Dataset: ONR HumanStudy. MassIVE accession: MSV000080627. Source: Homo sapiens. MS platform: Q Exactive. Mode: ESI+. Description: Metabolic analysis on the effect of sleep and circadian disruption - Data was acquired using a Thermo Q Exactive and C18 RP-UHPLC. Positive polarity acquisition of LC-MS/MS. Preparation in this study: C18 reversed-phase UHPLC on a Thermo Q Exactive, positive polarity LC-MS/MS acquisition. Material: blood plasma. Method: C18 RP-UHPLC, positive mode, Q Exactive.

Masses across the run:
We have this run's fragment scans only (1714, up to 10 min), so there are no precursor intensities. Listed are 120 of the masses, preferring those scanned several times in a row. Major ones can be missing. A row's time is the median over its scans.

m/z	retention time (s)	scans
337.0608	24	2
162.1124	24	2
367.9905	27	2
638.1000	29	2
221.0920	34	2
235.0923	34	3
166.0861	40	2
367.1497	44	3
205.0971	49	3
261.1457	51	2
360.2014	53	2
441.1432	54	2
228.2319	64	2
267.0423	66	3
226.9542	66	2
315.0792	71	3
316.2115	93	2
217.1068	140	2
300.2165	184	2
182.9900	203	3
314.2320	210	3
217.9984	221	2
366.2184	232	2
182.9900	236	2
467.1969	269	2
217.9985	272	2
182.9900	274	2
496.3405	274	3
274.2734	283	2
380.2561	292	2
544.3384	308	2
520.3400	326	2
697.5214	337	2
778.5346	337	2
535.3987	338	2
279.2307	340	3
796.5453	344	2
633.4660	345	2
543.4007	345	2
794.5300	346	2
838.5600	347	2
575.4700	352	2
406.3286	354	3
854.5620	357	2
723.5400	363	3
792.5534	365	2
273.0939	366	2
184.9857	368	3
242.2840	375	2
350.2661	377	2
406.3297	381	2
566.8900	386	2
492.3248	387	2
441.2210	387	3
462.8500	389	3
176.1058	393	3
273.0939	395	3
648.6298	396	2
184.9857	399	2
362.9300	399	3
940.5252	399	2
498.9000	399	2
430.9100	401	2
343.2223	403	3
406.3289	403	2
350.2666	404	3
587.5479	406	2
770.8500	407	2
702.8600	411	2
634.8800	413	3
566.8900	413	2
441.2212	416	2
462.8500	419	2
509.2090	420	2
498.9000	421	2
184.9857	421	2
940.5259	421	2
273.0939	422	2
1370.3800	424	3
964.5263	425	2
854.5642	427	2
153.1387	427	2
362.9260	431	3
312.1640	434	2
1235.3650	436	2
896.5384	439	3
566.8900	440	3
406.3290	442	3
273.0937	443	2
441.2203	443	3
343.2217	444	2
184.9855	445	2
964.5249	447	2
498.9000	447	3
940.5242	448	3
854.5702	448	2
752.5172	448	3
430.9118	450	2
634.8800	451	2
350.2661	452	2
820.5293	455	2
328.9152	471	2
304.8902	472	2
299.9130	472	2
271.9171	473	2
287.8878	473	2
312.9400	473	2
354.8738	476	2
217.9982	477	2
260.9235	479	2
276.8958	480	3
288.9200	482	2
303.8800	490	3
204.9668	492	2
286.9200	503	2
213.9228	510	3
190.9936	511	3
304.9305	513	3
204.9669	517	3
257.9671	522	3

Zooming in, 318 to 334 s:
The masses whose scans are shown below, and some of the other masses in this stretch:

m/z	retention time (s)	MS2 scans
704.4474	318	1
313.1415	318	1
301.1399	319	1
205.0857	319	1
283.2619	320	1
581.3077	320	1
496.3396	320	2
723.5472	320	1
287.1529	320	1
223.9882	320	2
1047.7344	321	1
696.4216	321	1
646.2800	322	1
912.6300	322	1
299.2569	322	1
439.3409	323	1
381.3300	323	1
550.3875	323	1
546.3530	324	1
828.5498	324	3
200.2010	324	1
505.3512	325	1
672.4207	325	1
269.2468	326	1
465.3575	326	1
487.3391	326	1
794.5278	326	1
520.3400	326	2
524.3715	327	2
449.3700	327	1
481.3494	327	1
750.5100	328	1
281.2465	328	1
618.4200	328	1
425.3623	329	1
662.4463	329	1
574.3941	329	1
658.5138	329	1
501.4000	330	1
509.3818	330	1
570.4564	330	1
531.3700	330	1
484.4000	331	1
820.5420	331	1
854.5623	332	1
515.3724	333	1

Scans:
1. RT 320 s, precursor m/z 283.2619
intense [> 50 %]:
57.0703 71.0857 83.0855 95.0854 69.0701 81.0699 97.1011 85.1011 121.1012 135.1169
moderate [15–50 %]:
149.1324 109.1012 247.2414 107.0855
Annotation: The ion is C18H35O2+.
Fragment ions: 57.0703 C4H9+; 69.0701 C5H9+; 71.0857 C5H11+; 81.0699 C6H9+; 83.0855 C6H11+; 85.1011 C6H13+ (C12H22O2 lost); 95.0854 C7H11+ (C11H24O2 lost); 97.1011 C7H13+ (C11H22O2 lost); 107.0855 C8H11+; 109.1012 C8H13+ (C10H22O2 lost); 121.1012 C9H13+; 135.1169 C10H15+; 149.1324 C11H17+; 247.2414 C18H31+ (2 H2O lost)

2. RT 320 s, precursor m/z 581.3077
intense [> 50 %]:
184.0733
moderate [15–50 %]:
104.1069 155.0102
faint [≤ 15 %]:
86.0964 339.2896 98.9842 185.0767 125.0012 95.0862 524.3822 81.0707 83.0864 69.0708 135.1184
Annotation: Fragments with one fitting formula: 104.1069 C5H14NO+, 86.0964 C5H12N+. Often a marker: 104.1069 (choline); isomers are possible. Formula: undetermined. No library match.

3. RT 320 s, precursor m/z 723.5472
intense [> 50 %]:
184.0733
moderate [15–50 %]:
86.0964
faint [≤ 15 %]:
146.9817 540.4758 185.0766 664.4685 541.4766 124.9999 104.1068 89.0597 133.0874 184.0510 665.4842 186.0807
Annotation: Best ion formula, uncertain: C39H77N2NaO6P+.
Fragment ions: 86.0964 C5H12N+; 104.1068 C5H14NO+; 146.9817 C2H5NaO4P+; 664.4685 C36H68NNaO6P+ (C3H9N lost)

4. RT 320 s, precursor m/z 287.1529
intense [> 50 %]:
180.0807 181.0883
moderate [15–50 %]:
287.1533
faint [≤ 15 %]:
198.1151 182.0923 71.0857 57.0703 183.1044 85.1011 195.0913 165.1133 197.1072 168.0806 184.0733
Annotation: Best ion formula, uncertain: C20H19N2+. This scan alone may not settle the call.
Fragment ions: 57.0703 C4H9+; 71.0857 C5H11+; 180.0807 C13H10N+ (C7H9N lost); 287.1533 C20H19N2+ precursor

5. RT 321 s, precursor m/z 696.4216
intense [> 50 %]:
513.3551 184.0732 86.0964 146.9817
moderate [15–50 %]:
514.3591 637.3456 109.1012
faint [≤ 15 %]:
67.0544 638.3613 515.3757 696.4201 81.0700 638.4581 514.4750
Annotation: Losses from the precursor: C3H9N to 637.3456. Fragments with one fitting formula: 109.1012 C8H13+, 86.0964 C5H12N+, 81.0700 C6H9+, 67.0544 C5H7+. Formula: undetermined. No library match.

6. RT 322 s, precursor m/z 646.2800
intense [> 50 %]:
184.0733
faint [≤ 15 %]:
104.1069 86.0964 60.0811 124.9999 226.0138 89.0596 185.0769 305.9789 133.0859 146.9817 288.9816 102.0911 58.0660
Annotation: Fragments with one fitting formula: 104.1069 C5H14NO+, 86.0964 C5H12N+. Formula: undetermined. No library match.

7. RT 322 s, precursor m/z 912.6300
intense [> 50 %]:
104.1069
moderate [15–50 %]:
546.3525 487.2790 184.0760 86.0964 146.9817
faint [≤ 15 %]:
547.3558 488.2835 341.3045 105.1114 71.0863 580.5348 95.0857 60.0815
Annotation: Fragments with one fitting formula: 104.1069 C5H14NO+, 86.0964 C5H12N+. Often a marker: 104.1069 (choline); isomers are possible. Formula: undetermined. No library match.

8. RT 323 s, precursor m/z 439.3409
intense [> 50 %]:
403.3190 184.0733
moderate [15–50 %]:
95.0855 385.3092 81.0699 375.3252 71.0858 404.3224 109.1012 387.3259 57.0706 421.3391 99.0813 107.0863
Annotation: Losses from the precursor: 2 H2O to 403.3190, 3 H2O to 385.3092, CH2O2 + H2O to 375.3252. Fragments with one fitting formula: 109.1012 C8H13+, 107.0863 C8H11+, 99.0813 C6H11O+, 95.0855 C7H11+, 81.0699 C6H9+, 71.0858 C5H11+, 57.0706 C4H9+. Formula: undetermined. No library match.

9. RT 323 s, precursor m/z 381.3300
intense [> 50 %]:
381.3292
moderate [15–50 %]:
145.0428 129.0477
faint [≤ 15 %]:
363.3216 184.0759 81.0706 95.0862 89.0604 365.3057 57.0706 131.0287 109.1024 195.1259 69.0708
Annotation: Losses from the precursor: H2O to 363.3216. Fragments with one fitting formula: 109.1024 C8H13+, 95.0862 C7H11+, 89.0604 C4H9O2+, 81.0706 C6H9+, 69.0708 C5H9+, 57.0706 C4H9+. Often a marker: 89.0604 (polyethylene glycol unit); isomers are possible. Formula: undetermined. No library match.

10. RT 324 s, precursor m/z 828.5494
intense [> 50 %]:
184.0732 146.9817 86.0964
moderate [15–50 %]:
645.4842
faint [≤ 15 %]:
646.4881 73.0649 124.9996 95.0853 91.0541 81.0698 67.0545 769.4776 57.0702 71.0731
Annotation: Best ion formula, uncertain: C46H80NNaO8P+. Likely class: Glycerophospholipids.
Fragment ions: 57.0702 C4H9+; 67.0545 C5H7+; 73.0649 C4H9O+; 81.0698 C6H9+; 86.0964 C5H12N+; 91.0541 C7H7+; 95.0853 C7H11+; 146.9817 C2H5NaO4P+; 769.4776 C43H71NaO8P+ (C3H9N lost)

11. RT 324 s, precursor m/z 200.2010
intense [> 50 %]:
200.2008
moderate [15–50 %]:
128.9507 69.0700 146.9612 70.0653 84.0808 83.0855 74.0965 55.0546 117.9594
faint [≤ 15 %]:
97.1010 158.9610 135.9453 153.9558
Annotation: Ion C12H26NO+, likely [M+H]+ of C12H25NO; structure open.
Fragment ions: 55.0546 C4H7+ (C8H19NO lost); 69.0700 C5H9+ (C7H17NO lost); 70.0653 C4H8N+ (C8H18O lost); 74.0965 C4H12N+ (C8H14O lost); 83.0855 C6H11+ (C6H15NO lost); 84.0808 C5H10N+ (C7H16O lost); 97.1010 C7H13+ (C5H13NO lost); 200.2008 C12H26NO+ precursor

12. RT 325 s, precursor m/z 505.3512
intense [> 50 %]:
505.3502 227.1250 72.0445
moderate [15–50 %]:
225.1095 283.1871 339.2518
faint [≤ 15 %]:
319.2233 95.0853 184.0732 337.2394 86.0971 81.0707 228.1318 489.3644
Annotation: Fragments with one fitting formula: 95.0853 C7H11+, 86.0971 C5H12N+, 81.0707 C6H9+, 72.0445 C3H6NO+. Formula: undetermined. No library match.

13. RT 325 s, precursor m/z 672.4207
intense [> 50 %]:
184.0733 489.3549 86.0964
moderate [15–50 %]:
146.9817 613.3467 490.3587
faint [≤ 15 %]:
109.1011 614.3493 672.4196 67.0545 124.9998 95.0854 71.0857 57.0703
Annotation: Best ion formula, uncertain: C33H64NNaO9P+.
Fragment ions: 67.0545 C5H7+; 86.0964 C5H12N+; 109.1011 C8H13+; 146.9817 C2H5NaO4P+; 613.3467 C30H55NaO9P+ (C3H9N lost); 672.4196 C33H64NNaO9P+ precursor

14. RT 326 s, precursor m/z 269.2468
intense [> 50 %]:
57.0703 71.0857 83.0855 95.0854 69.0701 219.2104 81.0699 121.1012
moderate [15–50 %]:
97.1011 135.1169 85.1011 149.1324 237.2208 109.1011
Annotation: The ion is C17H33O2+.
Fragment ions: 57.0703 C4H9+; 69.0701 C5H9+; 71.0857 C5H11+ (C12H22O2 lost); 81.0699 C6H9+ (C11H24O2 lost); 83.0855 C6H11+ (C11H22O2 lost); 85.1011 C6H13+ (C11H20O2 lost); 95.0854 C7H11+ (C10H22O2 lost); 97.1011 C7H13+ (C10H20O2 lost); 109.1011 C8H13+ (C9H20O2 lost); 121.1012 C9H13+; 135.1169 C10H15+; 219.2104 C16H27+; 237.2208 C16H29O+ (CH4O lost)

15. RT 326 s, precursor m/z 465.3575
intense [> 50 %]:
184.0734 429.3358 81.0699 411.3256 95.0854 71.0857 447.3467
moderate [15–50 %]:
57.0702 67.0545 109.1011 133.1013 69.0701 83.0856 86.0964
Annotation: Losses from the precursor: H2O to 447.3467, 2 H2O to 429.3358, 3 H2O to 411.3256. Fragments with one fitting formula: 133.1013 C10H13+, 109.1011 C8H13+, 95.0854 C7H11+, 86.0964 C5H12N+, 83.0856 C6H11+, 81.0699 C6H9+, 71.0857 C5H11+, 69.0701 C5H9+, 67.0545 C5H7+, 57.0702 C4H9+. Formula: undetermined. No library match.

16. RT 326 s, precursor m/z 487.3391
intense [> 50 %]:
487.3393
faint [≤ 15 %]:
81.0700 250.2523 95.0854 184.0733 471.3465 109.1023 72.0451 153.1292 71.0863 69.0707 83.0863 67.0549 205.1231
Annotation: Fragments with one fitting formula: 109.1023 C8H13+, 95.0854 C7H11+, 83.0863 C6H11+, 81.0700 C6H9+, 72.0451 C3H6NO+, 71.0863 C5H11+, 69.0707 C5H9+, 67.0549 C5H7+. Ranked ion formulas (unconfirmed): C25H47N2O7+, score 0.09. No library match.

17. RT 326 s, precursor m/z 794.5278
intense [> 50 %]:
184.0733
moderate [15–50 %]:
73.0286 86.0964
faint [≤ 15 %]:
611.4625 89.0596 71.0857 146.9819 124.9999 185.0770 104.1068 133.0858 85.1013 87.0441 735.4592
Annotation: Best ion formula, uncertain: C42H78NNaO9P+. This ion alone may not settle the call.
Fragment ions: 71.0857 C5H11+; 73.0286 C3H5O2+; 86.0964 C5H12N+; 146.9819 C2H5NaO4P+

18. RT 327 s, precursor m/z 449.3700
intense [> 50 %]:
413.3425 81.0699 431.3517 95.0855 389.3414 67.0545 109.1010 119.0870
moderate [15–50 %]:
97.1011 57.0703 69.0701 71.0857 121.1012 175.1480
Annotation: Fragments with one fitting formula: 121.1012 C9H13+, 109.1010 C8H13+, 97.1011 C7H13+, 95.0855 C7H11+, 81.0699 C6H9+, 71.0857 C5H11+, 69.0701 C5H9+, 67.0545 C5H7+, 57.0703 C4H9+. Formula: undetermined. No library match.

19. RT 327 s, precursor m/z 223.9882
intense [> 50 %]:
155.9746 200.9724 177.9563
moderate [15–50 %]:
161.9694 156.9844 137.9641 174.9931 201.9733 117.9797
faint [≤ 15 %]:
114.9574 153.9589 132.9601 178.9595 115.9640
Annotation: Reads as inorganic or metal-containing ion.

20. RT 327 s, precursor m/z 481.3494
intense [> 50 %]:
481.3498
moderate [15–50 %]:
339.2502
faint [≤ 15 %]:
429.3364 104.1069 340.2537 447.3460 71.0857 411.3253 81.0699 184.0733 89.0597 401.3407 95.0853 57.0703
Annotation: Best ion formula, uncertain: C26H50NaO6+.
Fragment ions: 57.0703 C4H9+; 71.0857 C5H11+; 81.0699 C6H9+; 95.0853 C7H11+; 401.3407 C25H46NaO2+ (CH4O4 lost); 481.3498 C26H50NaO6+ precursor

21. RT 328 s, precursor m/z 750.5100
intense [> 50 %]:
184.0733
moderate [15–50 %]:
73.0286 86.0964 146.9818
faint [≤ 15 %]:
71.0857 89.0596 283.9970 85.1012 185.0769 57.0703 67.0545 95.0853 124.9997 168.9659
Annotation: Ion C42H73NO8P+, likely [M+H-H2O]+ of C42H74NO9P; structure open.
Fragment ions: 57.0703 C4H9+; 67.0545 C5H7+; 71.0857 C5H11+; 73.0286 C3H5O2+; 85.1012 C6H13+; 86.0964 C5H12N+; 95.0853 C7H11+; 124.9997 C2H6O4P+; 184.0733 C5H15NO4P+; 283.9970 C10H7NO7P+

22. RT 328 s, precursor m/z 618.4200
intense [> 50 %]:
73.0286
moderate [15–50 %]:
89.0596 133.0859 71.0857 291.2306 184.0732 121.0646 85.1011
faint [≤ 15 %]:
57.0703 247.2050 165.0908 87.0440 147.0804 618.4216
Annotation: Best ion formula, uncertain: C32H60NO10+.
Fragment ions: 57.0703 C4H9+; 71.0857 C5H11+; 73.0286 C3H5O2+; 85.1011 C6H13+; 87.0440 C4H7O2+; 89.0596 C4H9O2+; 121.0646 C8H9O+; 133.0859 C6H13O3+; 147.0804 C10H11O+; 165.0908 C10H13O2+; 247.2050 C17H27O+; 291.2306 C19H31O2+; 618.4216 C32H60NO10+ precursor

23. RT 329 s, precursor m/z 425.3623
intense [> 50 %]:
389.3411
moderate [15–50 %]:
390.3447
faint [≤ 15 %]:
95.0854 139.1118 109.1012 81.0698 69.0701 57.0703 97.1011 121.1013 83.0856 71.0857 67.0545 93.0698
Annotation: Ion C26H49O4+, likely [M+H]+ of C26H48O4; structure open.
Fragment ions: 57.0703 C4H9+; 67.0545 C5H7+; 69.0701 C5H9+; 71.0857 C5H11+; 81.0698 C6H9+; 83.0856 C6H11+; 93.0698 C7H9+; 95.0854 C7H11+; 97.1011 C7H13+; 109.1012 C8H13+; 121.1013 C9H13+; 139.1118 C9H15O+; 389.3411 C26H45O2+ (2 H2O lost)

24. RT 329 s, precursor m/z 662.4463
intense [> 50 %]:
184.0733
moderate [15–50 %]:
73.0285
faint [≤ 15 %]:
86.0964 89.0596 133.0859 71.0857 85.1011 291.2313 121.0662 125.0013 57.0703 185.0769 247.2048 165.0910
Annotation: Fragments with one fitting formula: 89.0596 C4H9O2+, 86.0964 C5H12N+, 73.0285 C3H5O2+, 71.0857 C5H11+. Formula: undetermined. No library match.

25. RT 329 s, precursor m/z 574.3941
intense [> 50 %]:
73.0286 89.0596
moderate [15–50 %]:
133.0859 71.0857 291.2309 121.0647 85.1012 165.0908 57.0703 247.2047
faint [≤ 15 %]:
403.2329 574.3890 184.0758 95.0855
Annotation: [M+NH4]+ of C30H52O9; a weak lead is CCCCCCCCCc1ccc(OCCOCCOCCOCCOCCOCCOCCC(=O)O)cc1 or something close to it.
Fragment ions: 57.0703 C4H9+; 71.0857 C5H11+; 73.0286 C3H5O2+; 85.1012 C6H13+; 89.0596 C4H9O2+; 95.0855 C7H11+; 121.0647 C8H9O+; 133.0859 C6H13O3+; 165.0908 C10H13O2+; 184.0758 C12H10NO+; 247.2047 C17H27O+; 291.2309 C19H31O2+; 403.2329 C20H35O8+ (C10H21NO lost); 574.3890 C30H56NO9+ precursor
Possible structures for C30H52O9 [M+NH4]+ (probability): CCCCCCCCCc1ccc(OCCOCCOCCOCCOCCOCCOCCC(=O)O)cc1, p=0.21; CCCCCCCCCc1ccc(OCCOCCOCCOCCOCCOCCOCCOC=O)cc1 (in silico), p=0.05; something else, p=0.74

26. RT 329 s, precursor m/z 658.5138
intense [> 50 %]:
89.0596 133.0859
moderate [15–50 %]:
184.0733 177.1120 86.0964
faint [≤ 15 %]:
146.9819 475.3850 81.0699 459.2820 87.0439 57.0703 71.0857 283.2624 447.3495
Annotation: Best ion formula, uncertain: C33H72NO11+.
Fragment ions: 57.0703 C4H9+; 71.0857 C5H11+; 81.0699 C6H9+; 87.0439 C4H7O2+; 89.0596 C4H9O2+; 133.0859 C6H13O3+; 177.1120 C8H17O4+; 283.2624 C18H35O2+; 459.2820 C20H43O11+ (C13H29N lost)
Possible structures for C33H68O11 [M+NH4]+ (probability): C13-Alcohol-10-ethoxylate, CCCCCCCCCCCCCOCCOCCOCCOCCOCCOCCOCCOCCOCCOCCO, p=0.33; CCCCCCCCCCCC(C)OCCOCCOCCOCCOCCOCCOCCOCCOCCOCCO, p=0.04; something else, p=0.63

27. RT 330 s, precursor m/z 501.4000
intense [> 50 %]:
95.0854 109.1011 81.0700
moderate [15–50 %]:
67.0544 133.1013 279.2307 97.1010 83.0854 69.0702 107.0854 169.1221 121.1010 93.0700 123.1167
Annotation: Fragments with one fitting formula: 133.1013 C10H13+, 123.1167 C9H15+, 121.1010 C9H13+, 109.1011 C8H13+, 107.0854 C8H11+, 97.1010 C7H13+, 95.0854 C7H11+, 93.0700 C7H9+, 83.0854 C6H11+, 81.0700 C6H9+, 69.0702 C5H9+, 67.0544 C5H7+. Ranked ion formulas (unconfirmed): C26H53N4O5+, score 0.38. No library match.

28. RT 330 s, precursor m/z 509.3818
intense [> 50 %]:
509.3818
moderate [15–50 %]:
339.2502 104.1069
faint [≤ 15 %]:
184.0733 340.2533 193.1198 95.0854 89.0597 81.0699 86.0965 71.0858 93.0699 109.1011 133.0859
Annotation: Fragments with one fitting formula: 109.1011 C8H13+, 104.1069 C5H14NO+, 95.0854 C7H11+, 93.0699 C7H9+, 89.0597 C4H9O2+, 86.0965 C5H12N+, 81.0699 C6H9+, 71.0858 C5H11+. Often a marker: 104.1069 (choline); isomers are possible. Formula: undetermined. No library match.

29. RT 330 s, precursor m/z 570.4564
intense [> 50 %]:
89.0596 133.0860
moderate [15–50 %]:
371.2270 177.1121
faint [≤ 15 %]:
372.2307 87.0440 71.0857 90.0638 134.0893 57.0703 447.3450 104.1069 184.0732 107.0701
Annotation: Ion C29H64NO9+, likely [M+NH4]+ of C29H60O9; structure open.
Fragment ions: 57.0703 C4H9+; 71.0857 C5H11+; 87.0440 C4H7O2+; 89.0596 C4H9O2+; 133.0860 C6H13O3+; 177.1121 C8H17O4+; 371.2270 C16H35O9+ (C13H29N lost)
Possible structures for C29H60O9 [M+NH4]+ (probability): CCCCCCCCCCCC(C)OCCOCCOCCOCCOCCOCCOCCOCCO, p=0.26; CCCCCCCCCCCCCOCCOCCOCCOCCOCCOCCOCCOCCO, p=0.14; CCCCCCCCCCC(CC)OCCOCCOCCOCCOCCOCCOCCOCCO (in silico), p=0.04; CCCCCCC(CCCCCC)OCCOCCOCCOCCOCCOCCOCCOCCO (in silico), p=0.03; something else, p=0.53

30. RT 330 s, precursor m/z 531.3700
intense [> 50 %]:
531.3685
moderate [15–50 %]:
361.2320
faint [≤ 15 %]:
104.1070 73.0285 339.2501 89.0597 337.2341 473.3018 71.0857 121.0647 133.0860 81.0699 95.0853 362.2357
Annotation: Fragments with one fitting formula: 104.1070 C5H14NO+, 95.0853 C7H11+, 89.0597 C4H9O2+, 81.0699 C6H9+, 73.0285 C3H5O2+, 71.0857 C5H11+. Often a marker: 104.1070 (choline), 89.0597 (polyethylene glycol unit); isomers are possible. Formula: undetermined. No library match.

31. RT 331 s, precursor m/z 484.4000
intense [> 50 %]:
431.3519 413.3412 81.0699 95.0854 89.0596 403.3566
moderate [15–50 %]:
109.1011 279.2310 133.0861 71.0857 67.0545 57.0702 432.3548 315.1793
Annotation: Ion C28H54NO5+, likely [M+NH4]+ of C28H50O5; structure open.
Fragment ions: 57.0702 C4H9+; 67.0545 C5H7+; 71.0857 C5H11+; 81.0699 C6H9+; 95.0854 C7H11+; 109.1011 C8H13+; 279.2310 C18H31O2+; 403.3566 C27H47O2+; 413.3412 C28H45O2+; 431.3519 C28H47O3+ (2 H2O + NH3 lost)

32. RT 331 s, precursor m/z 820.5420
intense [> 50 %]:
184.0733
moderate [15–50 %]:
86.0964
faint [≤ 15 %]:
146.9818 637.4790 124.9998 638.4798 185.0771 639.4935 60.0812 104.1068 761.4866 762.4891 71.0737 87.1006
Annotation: Best ion formula, uncertain: C44H80NNaO9P+. This ion alone may not settle the call.
Fragment ions: 86.0964 C5H12N+; 146.9818 C2H5NaO4P+

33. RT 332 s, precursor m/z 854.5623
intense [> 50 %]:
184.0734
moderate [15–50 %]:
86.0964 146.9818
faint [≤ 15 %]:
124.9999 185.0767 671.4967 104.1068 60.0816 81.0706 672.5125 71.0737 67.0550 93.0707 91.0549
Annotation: Best ion formula, uncertain: C48H82NNaO8P+. This ion alone may not settle the call.
Fragment ions: 86.0964 C5H12N+; 146.9818 C2H5NaO4P+

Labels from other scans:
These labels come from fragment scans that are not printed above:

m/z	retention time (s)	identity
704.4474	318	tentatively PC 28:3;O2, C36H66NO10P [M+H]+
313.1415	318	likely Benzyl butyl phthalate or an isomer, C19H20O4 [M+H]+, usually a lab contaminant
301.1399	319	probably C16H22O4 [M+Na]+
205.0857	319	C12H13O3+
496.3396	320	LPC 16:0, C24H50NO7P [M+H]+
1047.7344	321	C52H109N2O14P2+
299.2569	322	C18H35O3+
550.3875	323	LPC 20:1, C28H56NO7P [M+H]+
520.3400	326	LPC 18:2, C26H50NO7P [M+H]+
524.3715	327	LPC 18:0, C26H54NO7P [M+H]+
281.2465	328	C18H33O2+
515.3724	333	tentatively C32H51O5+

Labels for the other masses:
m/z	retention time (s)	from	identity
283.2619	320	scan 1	C18H35O2+
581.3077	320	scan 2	unassigned
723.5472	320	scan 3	tentatively C39H77N2NaO6P+
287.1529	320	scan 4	tentatively C20H19N2+
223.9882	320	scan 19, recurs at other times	probably an inorganic or metal-containing ion (perhaps background, or a peak's tail)
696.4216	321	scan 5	unassigned
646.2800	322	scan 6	unassigned
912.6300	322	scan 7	unassigned
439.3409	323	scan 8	unassigned
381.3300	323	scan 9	unassigned
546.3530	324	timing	probably [M+Na]+ of the molecule that gives 524.3715 (LPC 18:0)
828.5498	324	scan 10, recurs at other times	tentatively C46H80NNaO8P+ (perhaps background, or a peak's tail)
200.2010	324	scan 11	probably C12H25NO [M+H]+
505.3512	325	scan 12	unassigned
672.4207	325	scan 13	tentatively C33H64NNaO9P+
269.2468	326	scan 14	C17H33O2+
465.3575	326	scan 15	unassigned
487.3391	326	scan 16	unassigned
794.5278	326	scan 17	tentatively C42H78NNaO9P+
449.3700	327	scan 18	unassigned
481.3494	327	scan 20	tentatively C26H50NaO6+
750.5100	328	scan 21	probably C42H74NO9P [M+H-H2O]+
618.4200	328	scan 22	tentatively C32H60NO10+
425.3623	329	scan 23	probably C26H48O4 [M+H]+
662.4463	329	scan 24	unassigned
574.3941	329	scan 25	tentatively CCCCCCCCCc1ccc(OCCOCCOCCOCCOCCOCCOCCC(=O)O)cc1 or an isomer, C30H52O9 [M+NH4]+, usually a lab contaminant
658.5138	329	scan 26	tentatively C33H72NO11+
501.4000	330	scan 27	unassigned
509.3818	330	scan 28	unassigned
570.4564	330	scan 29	probably C29H60O9 [M+NH4]+
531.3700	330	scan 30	unassigned
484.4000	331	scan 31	probably C28H50O5 [M+NH4]+
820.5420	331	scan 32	tentatively C44H80NNaO9P+
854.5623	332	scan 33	tentatively C48H82NNaO8P+

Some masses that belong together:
- At 327 s, 2 masses probably come from one molecule, LPC 18:0 (C26H54NO7P): 524.3715 [M+H]+ and 546.3530 [M+Na]+.